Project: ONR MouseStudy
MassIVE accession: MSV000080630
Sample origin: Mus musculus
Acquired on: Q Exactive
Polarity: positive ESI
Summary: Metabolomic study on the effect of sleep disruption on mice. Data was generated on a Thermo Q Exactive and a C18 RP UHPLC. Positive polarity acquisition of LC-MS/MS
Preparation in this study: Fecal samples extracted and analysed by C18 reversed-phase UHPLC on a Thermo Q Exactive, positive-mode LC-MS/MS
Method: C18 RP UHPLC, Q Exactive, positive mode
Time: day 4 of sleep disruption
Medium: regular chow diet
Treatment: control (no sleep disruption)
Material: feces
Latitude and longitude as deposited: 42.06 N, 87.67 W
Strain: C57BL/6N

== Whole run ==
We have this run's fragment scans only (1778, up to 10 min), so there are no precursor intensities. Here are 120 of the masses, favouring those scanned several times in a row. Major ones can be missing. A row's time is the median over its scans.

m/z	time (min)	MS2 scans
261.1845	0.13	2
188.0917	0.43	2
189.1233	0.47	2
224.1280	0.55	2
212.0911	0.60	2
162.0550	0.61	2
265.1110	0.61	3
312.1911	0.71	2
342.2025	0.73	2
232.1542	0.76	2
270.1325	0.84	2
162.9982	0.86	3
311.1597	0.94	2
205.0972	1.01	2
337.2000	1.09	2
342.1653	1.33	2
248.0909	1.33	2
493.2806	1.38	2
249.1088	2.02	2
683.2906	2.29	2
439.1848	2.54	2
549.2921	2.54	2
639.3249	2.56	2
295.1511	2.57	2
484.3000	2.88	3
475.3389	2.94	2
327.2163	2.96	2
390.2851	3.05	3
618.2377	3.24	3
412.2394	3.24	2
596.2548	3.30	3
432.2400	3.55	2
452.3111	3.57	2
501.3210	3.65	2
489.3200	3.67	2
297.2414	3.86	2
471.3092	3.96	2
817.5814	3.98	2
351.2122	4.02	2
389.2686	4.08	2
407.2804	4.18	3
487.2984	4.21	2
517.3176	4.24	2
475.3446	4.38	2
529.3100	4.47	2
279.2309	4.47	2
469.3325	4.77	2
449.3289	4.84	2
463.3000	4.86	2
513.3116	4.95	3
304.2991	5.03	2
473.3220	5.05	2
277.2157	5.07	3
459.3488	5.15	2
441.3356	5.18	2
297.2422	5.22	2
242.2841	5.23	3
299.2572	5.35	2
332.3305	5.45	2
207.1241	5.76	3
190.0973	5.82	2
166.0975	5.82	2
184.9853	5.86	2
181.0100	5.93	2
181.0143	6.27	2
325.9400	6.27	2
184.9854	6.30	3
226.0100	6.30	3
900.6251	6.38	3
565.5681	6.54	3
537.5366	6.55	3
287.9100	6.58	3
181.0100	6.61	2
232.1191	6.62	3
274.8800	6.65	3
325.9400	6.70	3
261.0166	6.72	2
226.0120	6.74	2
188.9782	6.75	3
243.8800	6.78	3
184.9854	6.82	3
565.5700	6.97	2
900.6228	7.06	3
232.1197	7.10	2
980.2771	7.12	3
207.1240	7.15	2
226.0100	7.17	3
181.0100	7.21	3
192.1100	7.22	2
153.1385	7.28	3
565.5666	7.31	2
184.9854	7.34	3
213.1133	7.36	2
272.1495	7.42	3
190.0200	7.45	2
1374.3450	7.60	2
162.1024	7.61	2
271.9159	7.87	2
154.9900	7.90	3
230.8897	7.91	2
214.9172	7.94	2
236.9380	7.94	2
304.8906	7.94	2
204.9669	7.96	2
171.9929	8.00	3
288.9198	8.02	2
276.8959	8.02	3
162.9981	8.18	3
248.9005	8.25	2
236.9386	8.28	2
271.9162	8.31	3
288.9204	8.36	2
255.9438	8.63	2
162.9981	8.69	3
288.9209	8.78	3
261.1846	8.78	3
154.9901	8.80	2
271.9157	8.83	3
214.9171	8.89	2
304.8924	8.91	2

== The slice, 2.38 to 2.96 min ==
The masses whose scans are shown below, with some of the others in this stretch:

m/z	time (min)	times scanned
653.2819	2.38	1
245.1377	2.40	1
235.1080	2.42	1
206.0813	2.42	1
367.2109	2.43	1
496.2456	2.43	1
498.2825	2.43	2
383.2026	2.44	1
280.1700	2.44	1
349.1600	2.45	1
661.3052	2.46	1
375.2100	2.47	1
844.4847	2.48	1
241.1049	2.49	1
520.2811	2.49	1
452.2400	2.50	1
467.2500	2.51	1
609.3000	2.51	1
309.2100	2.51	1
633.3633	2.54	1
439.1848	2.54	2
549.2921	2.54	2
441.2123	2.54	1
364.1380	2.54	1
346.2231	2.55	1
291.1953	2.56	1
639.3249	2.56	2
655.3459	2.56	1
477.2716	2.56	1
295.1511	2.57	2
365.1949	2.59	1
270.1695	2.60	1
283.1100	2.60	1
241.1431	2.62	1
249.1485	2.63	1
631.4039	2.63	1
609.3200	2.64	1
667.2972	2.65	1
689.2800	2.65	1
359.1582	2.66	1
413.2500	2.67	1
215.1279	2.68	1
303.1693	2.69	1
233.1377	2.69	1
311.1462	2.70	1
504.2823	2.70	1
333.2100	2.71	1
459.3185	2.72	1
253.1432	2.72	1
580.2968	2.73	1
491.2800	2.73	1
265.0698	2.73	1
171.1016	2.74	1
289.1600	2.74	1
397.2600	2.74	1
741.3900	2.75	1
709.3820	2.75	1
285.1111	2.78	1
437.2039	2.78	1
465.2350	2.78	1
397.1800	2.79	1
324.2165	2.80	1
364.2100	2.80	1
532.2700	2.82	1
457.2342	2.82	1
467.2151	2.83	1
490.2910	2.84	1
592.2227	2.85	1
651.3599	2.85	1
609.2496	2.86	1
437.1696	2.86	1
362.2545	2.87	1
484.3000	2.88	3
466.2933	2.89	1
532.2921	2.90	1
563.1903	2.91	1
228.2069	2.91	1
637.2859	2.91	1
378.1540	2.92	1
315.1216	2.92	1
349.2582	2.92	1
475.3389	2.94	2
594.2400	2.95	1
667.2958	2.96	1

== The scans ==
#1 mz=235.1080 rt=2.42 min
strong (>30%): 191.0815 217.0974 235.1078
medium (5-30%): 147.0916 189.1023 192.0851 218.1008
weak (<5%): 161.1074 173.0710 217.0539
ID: [M+H]+ of C12H14N2O3; best candidate, uncertain: 4-(2-hydroxyethyl)-6,7-dimethyl-1H-quinoxaline-2,3-dione, Cc1cc2[nH]c(=O)c(=O)n(CCO)c2cc1C.
Ranked candidates for C12H14N2O3 [M+H]+:
4-(2-hydroxyethyl)-6,7-dimethyl-1H-quinoxaline-2,3-dione, Cc1cc2[nH]c(=O)c(=O)n(CCO)c2cc1C, p=56%
not listed, p=44%
Fragment ions:
147.0916 = C9H11N2+
189.1023 = C11H13N2O+
191.0815 = C10H11N2O2+
217.0974 = C12H13N2O2+
235.1078 = C12H15N2O3+ (precursor)

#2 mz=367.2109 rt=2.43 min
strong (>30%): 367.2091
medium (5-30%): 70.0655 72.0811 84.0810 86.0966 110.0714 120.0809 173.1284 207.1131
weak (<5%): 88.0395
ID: Small ions: 120.0809 C8H10N+, 88.0395 C3H6NO2+, 86.0966 C5H12N+, 84.0810 C5H10N+, 72.0811 C4H10N+, 70.0655 C4H8N+.

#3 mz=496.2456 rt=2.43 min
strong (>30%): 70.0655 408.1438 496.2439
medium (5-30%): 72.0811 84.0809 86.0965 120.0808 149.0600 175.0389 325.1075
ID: Tentative composition C27H34N3O6+.
Ranked candidates for C27H33N3O6 [M+H]+:
COc1c2ccc(c1OC)Oc1cc(ccc1O)C=CC(=O)NCCCNCCCCNC(=O)C=C2, p=9%
COc1cc2cc(OC)c1C=CC(=O)NCCCCNCCCNC(=O)C=Cc1ccc(O)c(c1)O2, p=5%
COc1cc2ccc1Oc1cc(cc(OC)c1O)C=CC(=O)NCCCCNCCCNC(=O)C=C2 (in silico), p=4%
not listed, p=82%
Fragment ions:
70.0655 = C4H8N+
72.0811 = C4H10N+
84.0809 = C5H10N+
86.0965 = C5H12N+
120.0808 = C8H10N+
149.0600 = C9H9O2+
175.0389 = C10H7O3+
325.1075 = C19H17O5+
408.1438 = C23H22NO6+
496.2439 = C27H34N3O6+ (precursor)

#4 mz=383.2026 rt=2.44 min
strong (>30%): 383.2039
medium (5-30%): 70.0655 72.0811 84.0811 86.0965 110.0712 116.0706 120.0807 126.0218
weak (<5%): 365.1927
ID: Neutral losses: H2O to 365.1927. Small ions: 120.0807 C8H10N+, 116.0706 C5H10NO2+, 86.0965 C5H12N+, 84.0811 C5H10N+, 72.0811 C4H10N+, 70.0655 C4H8N+.

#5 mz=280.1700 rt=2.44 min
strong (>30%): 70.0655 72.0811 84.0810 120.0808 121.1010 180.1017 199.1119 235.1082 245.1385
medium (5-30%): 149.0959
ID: Small ions: 120.0808 C8H10N+, 84.0810 C5H10N+, 72.0811 C4H10N+, 70.0655 C4H8N+.

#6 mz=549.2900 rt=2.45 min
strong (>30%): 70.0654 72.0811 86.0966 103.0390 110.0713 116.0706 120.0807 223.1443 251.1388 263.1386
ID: C27H41N4O8+; most likely C27H40N4O8 as [M+H]+. No structure assigned.
Fragment ions:
70.0654 = C4H8N+
72.0811 = C4H10N+
86.0966 = C5H12N+
103.0390 = C4H7O3+
110.0713 = C5H8N3+
116.0706 = C5H10NO2+
120.0807 = C8H10N+
223.1443 = C12H19N2O2+
251.1388 = C13H19N2O3+
263.1386 = C14H19N2O3+

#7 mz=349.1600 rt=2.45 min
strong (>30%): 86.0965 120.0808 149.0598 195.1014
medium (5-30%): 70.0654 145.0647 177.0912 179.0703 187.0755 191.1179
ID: Small ions: 120.0808 C8H10N+, 86.0965 C5H12N+, 70.0654 C4H8N+. Tentative formulas, best first: C14H25N2O8+, score 0.37.

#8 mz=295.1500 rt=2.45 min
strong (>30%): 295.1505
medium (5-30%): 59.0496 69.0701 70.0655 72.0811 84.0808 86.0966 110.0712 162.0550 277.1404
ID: Neutral losses: H2O to 277.1404. Tentative formulas, best first: C11H23N2O7+, score 0.61. The first would be C11H22N2O7 as [M+H]+. Assuming C11H23N2O7+: fragment formulas: 277.1404 C11H21N2O6+, 162.0550 C9H8NO2+, 86.0966 C5H12N+, 84.0808 C5H10N+, 72.0811 C4H10N+, 70.0655 C4H8N+, 69.0701 C5H9+, 59.0496 C3H7O+.

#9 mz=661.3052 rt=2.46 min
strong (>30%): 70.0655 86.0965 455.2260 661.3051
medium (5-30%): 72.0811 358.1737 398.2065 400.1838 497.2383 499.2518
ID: C30H46N4NaO11+; most likely C30H46N4O11 as [M+Na]+. No structure assigned.
Ranked candidates for C30H46N4O11 [M+Na]+:
CC(C)CC(NC(=O)C(NCC(=O)C(O)C(O)C(O)CO)C(C)O)C(=O)NC(Cc1ccccc1)C(=O)N1CCCC1C(=O)O (in silico), p=9%
CC(C)CC(NC(=O)C1CCCN1C(=O)C(NCC(=O)C(O)C(O)C(O)CO)C(C)O)C(=O)NC(Cc1ccccc1)C(=O)O (in silico), p=7%
not listed, p=84%
Fragment ions:
70.0655 = C4H8N+
72.0811 = C4H10N+
86.0965 = C5H12N+
661.3051 = C30H46N4NaO11+ (precursor)

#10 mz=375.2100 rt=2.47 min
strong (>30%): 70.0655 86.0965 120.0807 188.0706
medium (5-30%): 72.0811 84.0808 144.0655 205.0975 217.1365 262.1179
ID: Small ions: 144.0655 C6H10NO3+, 120.0807 C8H10N+, 86.0965 C5H12N+, 84.0808 C5H10N+, 72.0811 C4H10N+, 70.0655 C4H8N+. Tentative formulas, best first: C21H31N2O2S+, score 0.14.

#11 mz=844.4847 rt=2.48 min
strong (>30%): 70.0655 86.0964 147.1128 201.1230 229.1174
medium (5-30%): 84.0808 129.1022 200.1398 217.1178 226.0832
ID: C37H66N9O13+; most likely C37H65N9O13 as [M+H]+. No structure assigned.
Fragment ions:
70.0655 = C4H8N+
84.0808 = C5H10N+
86.0964 = C5H12N+
129.1022 = C6H13N2O+
147.1128 = C6H15N2O2+
200.1398 = C9H18N3O2+
201.1230 = C9H17N2O3+
217.1178 = C9H17N2O4+
229.1174 = C10H17N2O4+

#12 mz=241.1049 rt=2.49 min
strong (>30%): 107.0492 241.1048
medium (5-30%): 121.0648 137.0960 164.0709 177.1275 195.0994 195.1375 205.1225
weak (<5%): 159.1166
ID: C10H18NaO5+; most likely C10H18O5 as [M+Na]+. No structure assigned. This ion alone may not settle the call.
Fragment ions:
107.0492 = C7H7O+
121.0648 = C8H9O+
137.0960 = C9H13O+
195.0994 = C9H16NaO3+
241.1048 = C10H18NaO5+ (precursor)

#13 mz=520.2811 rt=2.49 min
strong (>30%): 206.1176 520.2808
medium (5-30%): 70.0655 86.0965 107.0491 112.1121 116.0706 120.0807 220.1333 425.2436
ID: Small ions: 120.0807 C8H10N+, 116.0706 C5H10NO2+, 112.1121 C7H14N+, 86.0965 C5H12N+, 70.0655 C4H8N+.

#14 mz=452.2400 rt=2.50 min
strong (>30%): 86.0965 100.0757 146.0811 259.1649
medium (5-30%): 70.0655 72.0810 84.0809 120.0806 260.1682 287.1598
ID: C22H34N3O7+; most likely C22H33N3O7 as [M+H]+. No structure assigned. Class: Carboxylic acids and derivatives.
Fragment ions:
70.0655 = C4H8N+
72.0810 = C4H10N+
84.0809 = C5H10N+
86.0965 = C5H12N+
100.0757 = C5H10NO+
120.0806 = C8H10N+
146.0811 = C6H12NO3+
259.1649 = C12H23N2O4+
287.1598 = C13H23N2O5+

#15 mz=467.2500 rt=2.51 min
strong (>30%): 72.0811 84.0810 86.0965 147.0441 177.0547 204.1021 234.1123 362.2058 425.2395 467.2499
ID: Neutral losses: C2H2O to 425.2395. Small ions: 86.0965 C5H12N+, 84.0810 C5H10N+, 72.0811 C4H10N+. Tentative formulas, best first: C22H35N4O7+, score 0.32.

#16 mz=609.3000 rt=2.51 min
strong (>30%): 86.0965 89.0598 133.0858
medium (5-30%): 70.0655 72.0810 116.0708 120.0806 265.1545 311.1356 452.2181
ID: Small ions: 120.0806 C8H10N+, 116.0708 C5H10NO2+, 89.0598 C4H9O2+, 86.0965 C5H12N+, 72.0810 C4H10N+, 70.0655 C4H8N+.

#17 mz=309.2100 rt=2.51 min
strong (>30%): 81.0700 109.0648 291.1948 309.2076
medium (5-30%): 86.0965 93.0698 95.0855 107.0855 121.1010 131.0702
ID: Small ions: 107.0855 C8H11+, 95.0855 C7H11+, 93.0698 C7H9+, 86.0965 C5H12N+, 81.0700 C6H9+.

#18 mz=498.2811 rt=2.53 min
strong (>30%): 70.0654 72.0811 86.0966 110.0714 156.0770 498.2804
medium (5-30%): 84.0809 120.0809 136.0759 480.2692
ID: Neutral losses: H2O to 480.2692. Tentative formulas, best first: C24H40N3O8+, score 0.55; C27H41NNaO6+, score 0.19. The first would be C24H39N3O8 as [M+H]+. Assuming C24H40N3O8+: assigned ions: 480.2692 C24H38N3O7+, 156.0770 C6H10N3O2+, 136.0759 C8H10NO+, 120.0809 C8H10N+, 110.0714 C5H8N3+, 86.0966 C5H12N+, 84.0809 C5H10N+, 72.0811 C4H10N+, 70.0654 C4H8N+.

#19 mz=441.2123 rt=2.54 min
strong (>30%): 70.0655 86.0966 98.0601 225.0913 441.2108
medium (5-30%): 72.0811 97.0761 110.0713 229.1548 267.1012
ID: C23H29N4O5+; most likely C23H28N4O5 as [M+H]+. No structure assigned.
Ranked candidates for C23H28N4O5 [M+H]+:
N=C(N)NCCCCNC(=O)C1c2cc(CCC(=O)O)ccc2OC1c1ccc(O)cc1 (in silico), p=13%
N=C(N)NCCCCNC(=O)C1C(c2ccc(O)cc2)C(C(=O)O)C1c1ccc(O)cc1 (in silico), p=3%
not listed, p=84%
Fragment ions:
70.0655 = C4H8N+
72.0811 = C4H10N+
86.0966 = C5H12N+
97.0761 = C5H9N2+
98.0601 = C5H8NO+
110.0713 = C5H8N3+
225.0913 = C15H13O2+
229.1548 = C11H21N2O3+
267.1012 = C17H15O3+
441.2108 = C23H29N4O5+ (precursor)

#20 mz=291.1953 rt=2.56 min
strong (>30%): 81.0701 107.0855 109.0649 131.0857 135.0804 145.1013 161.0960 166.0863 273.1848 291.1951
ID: Neutral losses: H2O to 273.1848. Small ions: 145.1013 C11H13+, 131.0857 C10H11+, 107.0855 C8H11+, 81.0701 C6H9+.

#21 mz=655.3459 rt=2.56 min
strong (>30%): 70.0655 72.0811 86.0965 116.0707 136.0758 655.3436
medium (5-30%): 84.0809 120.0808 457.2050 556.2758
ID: C31H48N6NaO8+; most likely C31H48N6O8 as [M+Na]+. No structure assigned. Class: Polypeptides. This ion alone may not settle the call.
Fragment ions:
70.0655 = C4H8N+
72.0811 = C4H10N+
84.0809 = C5H10N+
86.0965 = C5H12N+
116.0707 = C5H10NO2+
120.0808 = C8H10N+
136.0758 = C8H10NO+
655.3436 = C31H48N6NaO8+ (precursor)

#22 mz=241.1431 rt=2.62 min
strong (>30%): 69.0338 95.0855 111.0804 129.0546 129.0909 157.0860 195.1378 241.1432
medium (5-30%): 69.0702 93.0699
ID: Ion C13H21O4+; neutral C13H20O4, RDBE 4; structure open.
Fragment ions:
69.0338 = C4H5O+
69.0702 = C5H9+
93.0699 = C7H9+
95.0855 = C7H11+
111.0804 = C7H11O+
129.0546 = C6H9O3+
129.0909 = C7H13O2+
157.0860 = C8H13O3+
195.1378 = C12H19O2+
241.1432 = C13H21O4+ (precursor)

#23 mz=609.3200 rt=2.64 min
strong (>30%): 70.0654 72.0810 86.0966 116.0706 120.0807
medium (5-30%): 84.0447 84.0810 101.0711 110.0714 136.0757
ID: C26H46N6NaO9+; most likely C26H46N6O9 as [M+Na]+. No structure assigned. This ion alone may not settle the call.
Fragment ions:
70.0654 = C4H8N+
72.0810 = C4H10N+
84.0447 = C4H6NO+
84.0810 = C5H10N+
86.0966 = C5H12N+
101.0711 = C4H9N2O+
110.0714 = C5H8N3+
116.0706 = C5H10NO2+
120.0807 = C8H10N+
136.0757 = C8H10NO+

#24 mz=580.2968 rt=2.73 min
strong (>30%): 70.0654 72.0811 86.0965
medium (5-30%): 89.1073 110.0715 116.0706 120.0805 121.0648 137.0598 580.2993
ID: Small ions: 120.0805 C8H10N+, 116.0706 C5H10NO2+, 89.1073 C4H13N2+, 86.0965 C5H12N+, 72.0811 C4H10N+, 70.0654 C4H8N+.

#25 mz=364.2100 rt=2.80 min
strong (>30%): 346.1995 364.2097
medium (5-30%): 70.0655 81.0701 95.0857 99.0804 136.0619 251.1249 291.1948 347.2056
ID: C18H31NNaO5+; most likely C18H31NO5 as [M+Na]+. No structure assigned.
Fragment ions:
70.0655 = C4H8N+
81.0701 = C6H9+
95.0857 = C7H11+
99.0804 = C6H11O+
251.1249 = C12H20NaO4+
346.1995 = C18H29NNaO4+
364.2097 = C18H31NNaO5+ (precursor)

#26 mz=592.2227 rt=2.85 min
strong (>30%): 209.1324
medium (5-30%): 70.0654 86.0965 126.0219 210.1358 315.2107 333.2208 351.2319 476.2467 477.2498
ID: Composition C26H42NO10S2+; not identified further. Class: Steroids and steroid derivatives.
Fragment ions:
70.0654 = C4H8N+
86.0965 = C5H12N+
126.0219 = C2H8NO3S+
209.1324 = C16H17+
315.2107 = C24H27+
333.2208 = C24H29O+
351.2319 = C24H31O2+

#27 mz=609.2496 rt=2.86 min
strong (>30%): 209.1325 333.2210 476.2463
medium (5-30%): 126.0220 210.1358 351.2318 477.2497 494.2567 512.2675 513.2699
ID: C26H45N2O10S2+; most likely C26H41NO10S2 as [M+NH4]+. No structure assigned. Class: Steroids and steroid derivatives.
Fragment ions:
126.0220 = C2H8NO3S+
476.2463 = C22H38NO10+
512.2675 = C26H42NO7S+

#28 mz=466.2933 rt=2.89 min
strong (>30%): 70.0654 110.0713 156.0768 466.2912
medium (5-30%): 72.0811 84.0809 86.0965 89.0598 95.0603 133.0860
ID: Tentative composition C24H40N3O6+.
Fragment ions:
70.0654 = C4H8N+
72.0811 = C4H10N+
84.0809 = C5H10N+
86.0965 = C5H12N+
95.0603 = C5H7N2+
110.0713 = C5H8N3+
156.0768 = C6H10N3O2+
466.2912 = C24H40N3O6+ (precursor)

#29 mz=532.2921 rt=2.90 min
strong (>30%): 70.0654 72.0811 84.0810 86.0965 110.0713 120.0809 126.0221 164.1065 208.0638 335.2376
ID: C26H46NO8S+; most likely C26H45NO8S as [M+H]+. No structure assigned. Class: Steroids and steroid derivatives.
Ranked candidates for C26H45NO8S [M+H]+:
CC(CCC(=O)NCCS(=O)(=O)O)C1CCC2C3C(O)CC4C(O)C(O)CCC4(C)C3CC(O)C12C, p=6%
CC(CCC(=O)NCCS(=O)(=O)O)C1C(O)CC2C3C(O)C(O)C4CC(O)CCC4(C)C3CCC21C (in silico), p=5%
CC(CCC(=O)NCCS(=O)(=O)O)C1CCC2(O)C3C(O)CC4CC(O)CC(O)C4(C)C3CCC12C, p=3%
not listed, p=86%
Fragment ions:
70.0654 = C4H8N+
72.0811 = C4H10N+
84.0810 = C5H10N+
86.0965 = C5H12N+
120.0809 = C8H10N+
126.0221 = C2H8NO3S+
164.1065 = C10H14NO+
208.0638 = C7H14NO4S+
335.2376 = C24H31O+

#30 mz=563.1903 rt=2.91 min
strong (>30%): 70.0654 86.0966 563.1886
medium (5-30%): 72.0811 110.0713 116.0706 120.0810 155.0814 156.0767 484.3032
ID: C27H32KN4O7+; most likely C27H32N4O7 as [M+K]+. No structure assigned.
Fragment ions:
70.0654 = C4H8N+
72.0811 = C4H10N+
86.0966 = C5H12N+
110.0713 = C5H8N3+
116.0706 = C5H10NO2+
120.0810 = C8H10N+
155.0814 = C7H11N2O2+
156.0767 = C6H10N3O2+
563.1886 = C27H32KN4O7+ (precursor)

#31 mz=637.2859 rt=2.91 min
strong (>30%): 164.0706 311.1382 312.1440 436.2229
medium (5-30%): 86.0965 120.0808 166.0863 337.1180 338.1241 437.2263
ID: C33H41N4O9+; most likely C33H40N4O9 as [M+H]+. No structure assigned.
Fragment ions:
86.0965 = C5H12N+
120.0808 = C8H10N+
164.0706 = C9H10NO2+
166.0863 = C9H12NO2+
311.1382 = C18H19N2O3+
337.1180 = C19H17N2O4+
338.1241 = C16H20NO7+
436.2229 = C25H30N3O4+

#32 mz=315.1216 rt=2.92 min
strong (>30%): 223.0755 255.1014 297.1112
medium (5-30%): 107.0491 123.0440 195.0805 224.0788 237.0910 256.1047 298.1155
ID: C18H19O5+; most likely C18H18O5 as [M+H]+. No structure assigned.
Fragment ions:
107.0491 = C7H7O+
123.0440 = C7H7O2+
195.0805 = C14H11O+
223.0755 = C15H11O2+
237.0910 = C16H13O2+
255.1014 = C16H15O3+
297.1112 = C18H17O4+

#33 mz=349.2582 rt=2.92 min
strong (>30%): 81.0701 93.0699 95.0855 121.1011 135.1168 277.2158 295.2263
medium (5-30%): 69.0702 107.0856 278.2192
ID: Neutral losses: 3 H2O to 295.2263. Small ions: 135.1168 C10H15+, 107.0856 C8H11+, 95.0855 C7H11+, 93.0699 C7H9+, 81.0701 C6H9+, 69.0702 C5H9+.

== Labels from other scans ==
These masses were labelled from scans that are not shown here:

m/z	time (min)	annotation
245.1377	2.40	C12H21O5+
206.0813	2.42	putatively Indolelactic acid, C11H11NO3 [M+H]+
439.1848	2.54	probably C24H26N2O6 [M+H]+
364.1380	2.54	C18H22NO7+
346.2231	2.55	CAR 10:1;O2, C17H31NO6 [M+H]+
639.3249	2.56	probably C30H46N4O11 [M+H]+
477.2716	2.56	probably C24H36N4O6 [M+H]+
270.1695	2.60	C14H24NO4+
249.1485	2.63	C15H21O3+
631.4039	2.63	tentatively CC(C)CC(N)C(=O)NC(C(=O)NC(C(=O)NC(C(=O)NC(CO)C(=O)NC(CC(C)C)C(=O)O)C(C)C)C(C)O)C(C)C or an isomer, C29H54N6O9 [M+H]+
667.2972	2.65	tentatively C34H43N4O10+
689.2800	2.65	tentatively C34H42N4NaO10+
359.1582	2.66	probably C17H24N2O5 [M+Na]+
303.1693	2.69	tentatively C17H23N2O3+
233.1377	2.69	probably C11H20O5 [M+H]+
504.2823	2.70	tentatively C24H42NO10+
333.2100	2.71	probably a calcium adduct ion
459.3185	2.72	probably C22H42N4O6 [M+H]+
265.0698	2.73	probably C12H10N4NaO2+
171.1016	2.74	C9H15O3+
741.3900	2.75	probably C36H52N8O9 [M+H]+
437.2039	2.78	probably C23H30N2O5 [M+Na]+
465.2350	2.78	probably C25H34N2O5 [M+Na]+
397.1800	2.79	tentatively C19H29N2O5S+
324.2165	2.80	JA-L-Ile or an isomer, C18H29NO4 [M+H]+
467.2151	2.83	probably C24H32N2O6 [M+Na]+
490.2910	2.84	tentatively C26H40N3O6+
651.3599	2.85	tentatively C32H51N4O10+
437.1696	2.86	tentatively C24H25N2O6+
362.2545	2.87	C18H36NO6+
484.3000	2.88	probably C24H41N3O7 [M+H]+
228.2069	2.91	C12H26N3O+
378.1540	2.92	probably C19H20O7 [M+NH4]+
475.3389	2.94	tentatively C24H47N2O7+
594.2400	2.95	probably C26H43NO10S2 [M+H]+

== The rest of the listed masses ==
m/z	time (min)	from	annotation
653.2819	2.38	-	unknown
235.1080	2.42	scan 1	tentatively 4-(2-hydroxyethyl)-6,7-dimethyl-1H-quinoxaline-2,3-dione, C12H14N2O3 [M+H]+
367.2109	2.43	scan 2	unknown
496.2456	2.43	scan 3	tentatively C27H34N3O6+
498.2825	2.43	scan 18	unknown
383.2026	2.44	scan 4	unknown
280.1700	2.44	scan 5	unknown
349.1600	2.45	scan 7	unknown
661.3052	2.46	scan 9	probably C30H46N4O11 [M+Na]+
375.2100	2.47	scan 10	unknown
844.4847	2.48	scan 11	probably C37H65N9O13 [M+H]+
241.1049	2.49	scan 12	probably C10H18O5 [M+Na]+
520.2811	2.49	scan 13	unknown
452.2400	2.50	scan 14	probably C22H33N3O7 [M+H]+
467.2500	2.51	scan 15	unknown
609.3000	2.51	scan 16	unknown
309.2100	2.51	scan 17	unknown
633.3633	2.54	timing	probably [M+H]+ of the molecule that gives 655.3459 (C31H48N6O8)
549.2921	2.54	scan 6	probably C27H40N4O8 [M+H]+
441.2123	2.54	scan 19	probably C23H28N4O5 [M+H]+
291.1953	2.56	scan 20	unknown
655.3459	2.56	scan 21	probably C31H48N6O8 [M+Na]+
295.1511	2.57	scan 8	unknown
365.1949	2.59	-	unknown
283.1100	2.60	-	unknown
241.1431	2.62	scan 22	C13H21O4+
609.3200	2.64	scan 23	probably C26H46N6O9 [M+Na]+
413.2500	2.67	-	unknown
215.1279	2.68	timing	probably [M+H-H2O]+ of the molecule that gives 233.1377 (C11H20O5)
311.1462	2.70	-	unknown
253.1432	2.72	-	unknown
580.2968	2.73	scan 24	unknown
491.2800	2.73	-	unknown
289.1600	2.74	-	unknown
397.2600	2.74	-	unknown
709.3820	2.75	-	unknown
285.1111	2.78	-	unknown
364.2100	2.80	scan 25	probably C18H31NO5 [M+Na]+
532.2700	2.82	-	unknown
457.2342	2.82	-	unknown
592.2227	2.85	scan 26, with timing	probably [M+H]+ of the molecule that gives 609.2496 (C26H41NO10S2)
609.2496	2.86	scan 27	probably C26H41NO10S2 [M+NH4]+
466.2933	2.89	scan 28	tentatively C24H40N3O6+
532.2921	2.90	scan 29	probably C26H45NO8S [M+H]+
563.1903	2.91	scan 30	probably C27H32N4O7 [M+K]+
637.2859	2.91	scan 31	probably C33H40N4O9 [M+H]+
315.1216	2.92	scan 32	probably C18H18O5 [M+H]+
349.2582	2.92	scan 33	unknown
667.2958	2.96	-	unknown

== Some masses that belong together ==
- At 2.56 min, 2 masses probably come from one molecule, C31H48N6O8: 655.3459 [M+Na]+ and 633.3633 [M+H]+.
- At 2.69 min, 2 masses probably come from one molecule, C11H20O5: 233.1377 [M+H]+ and 215.1279 [M+H-H2O]+.
- At 2.86 min, 2 masses probably come from one molecule, C26H41NO10S2: 609.2496 [M+NH4]+ and 592.2227 [M+H]+.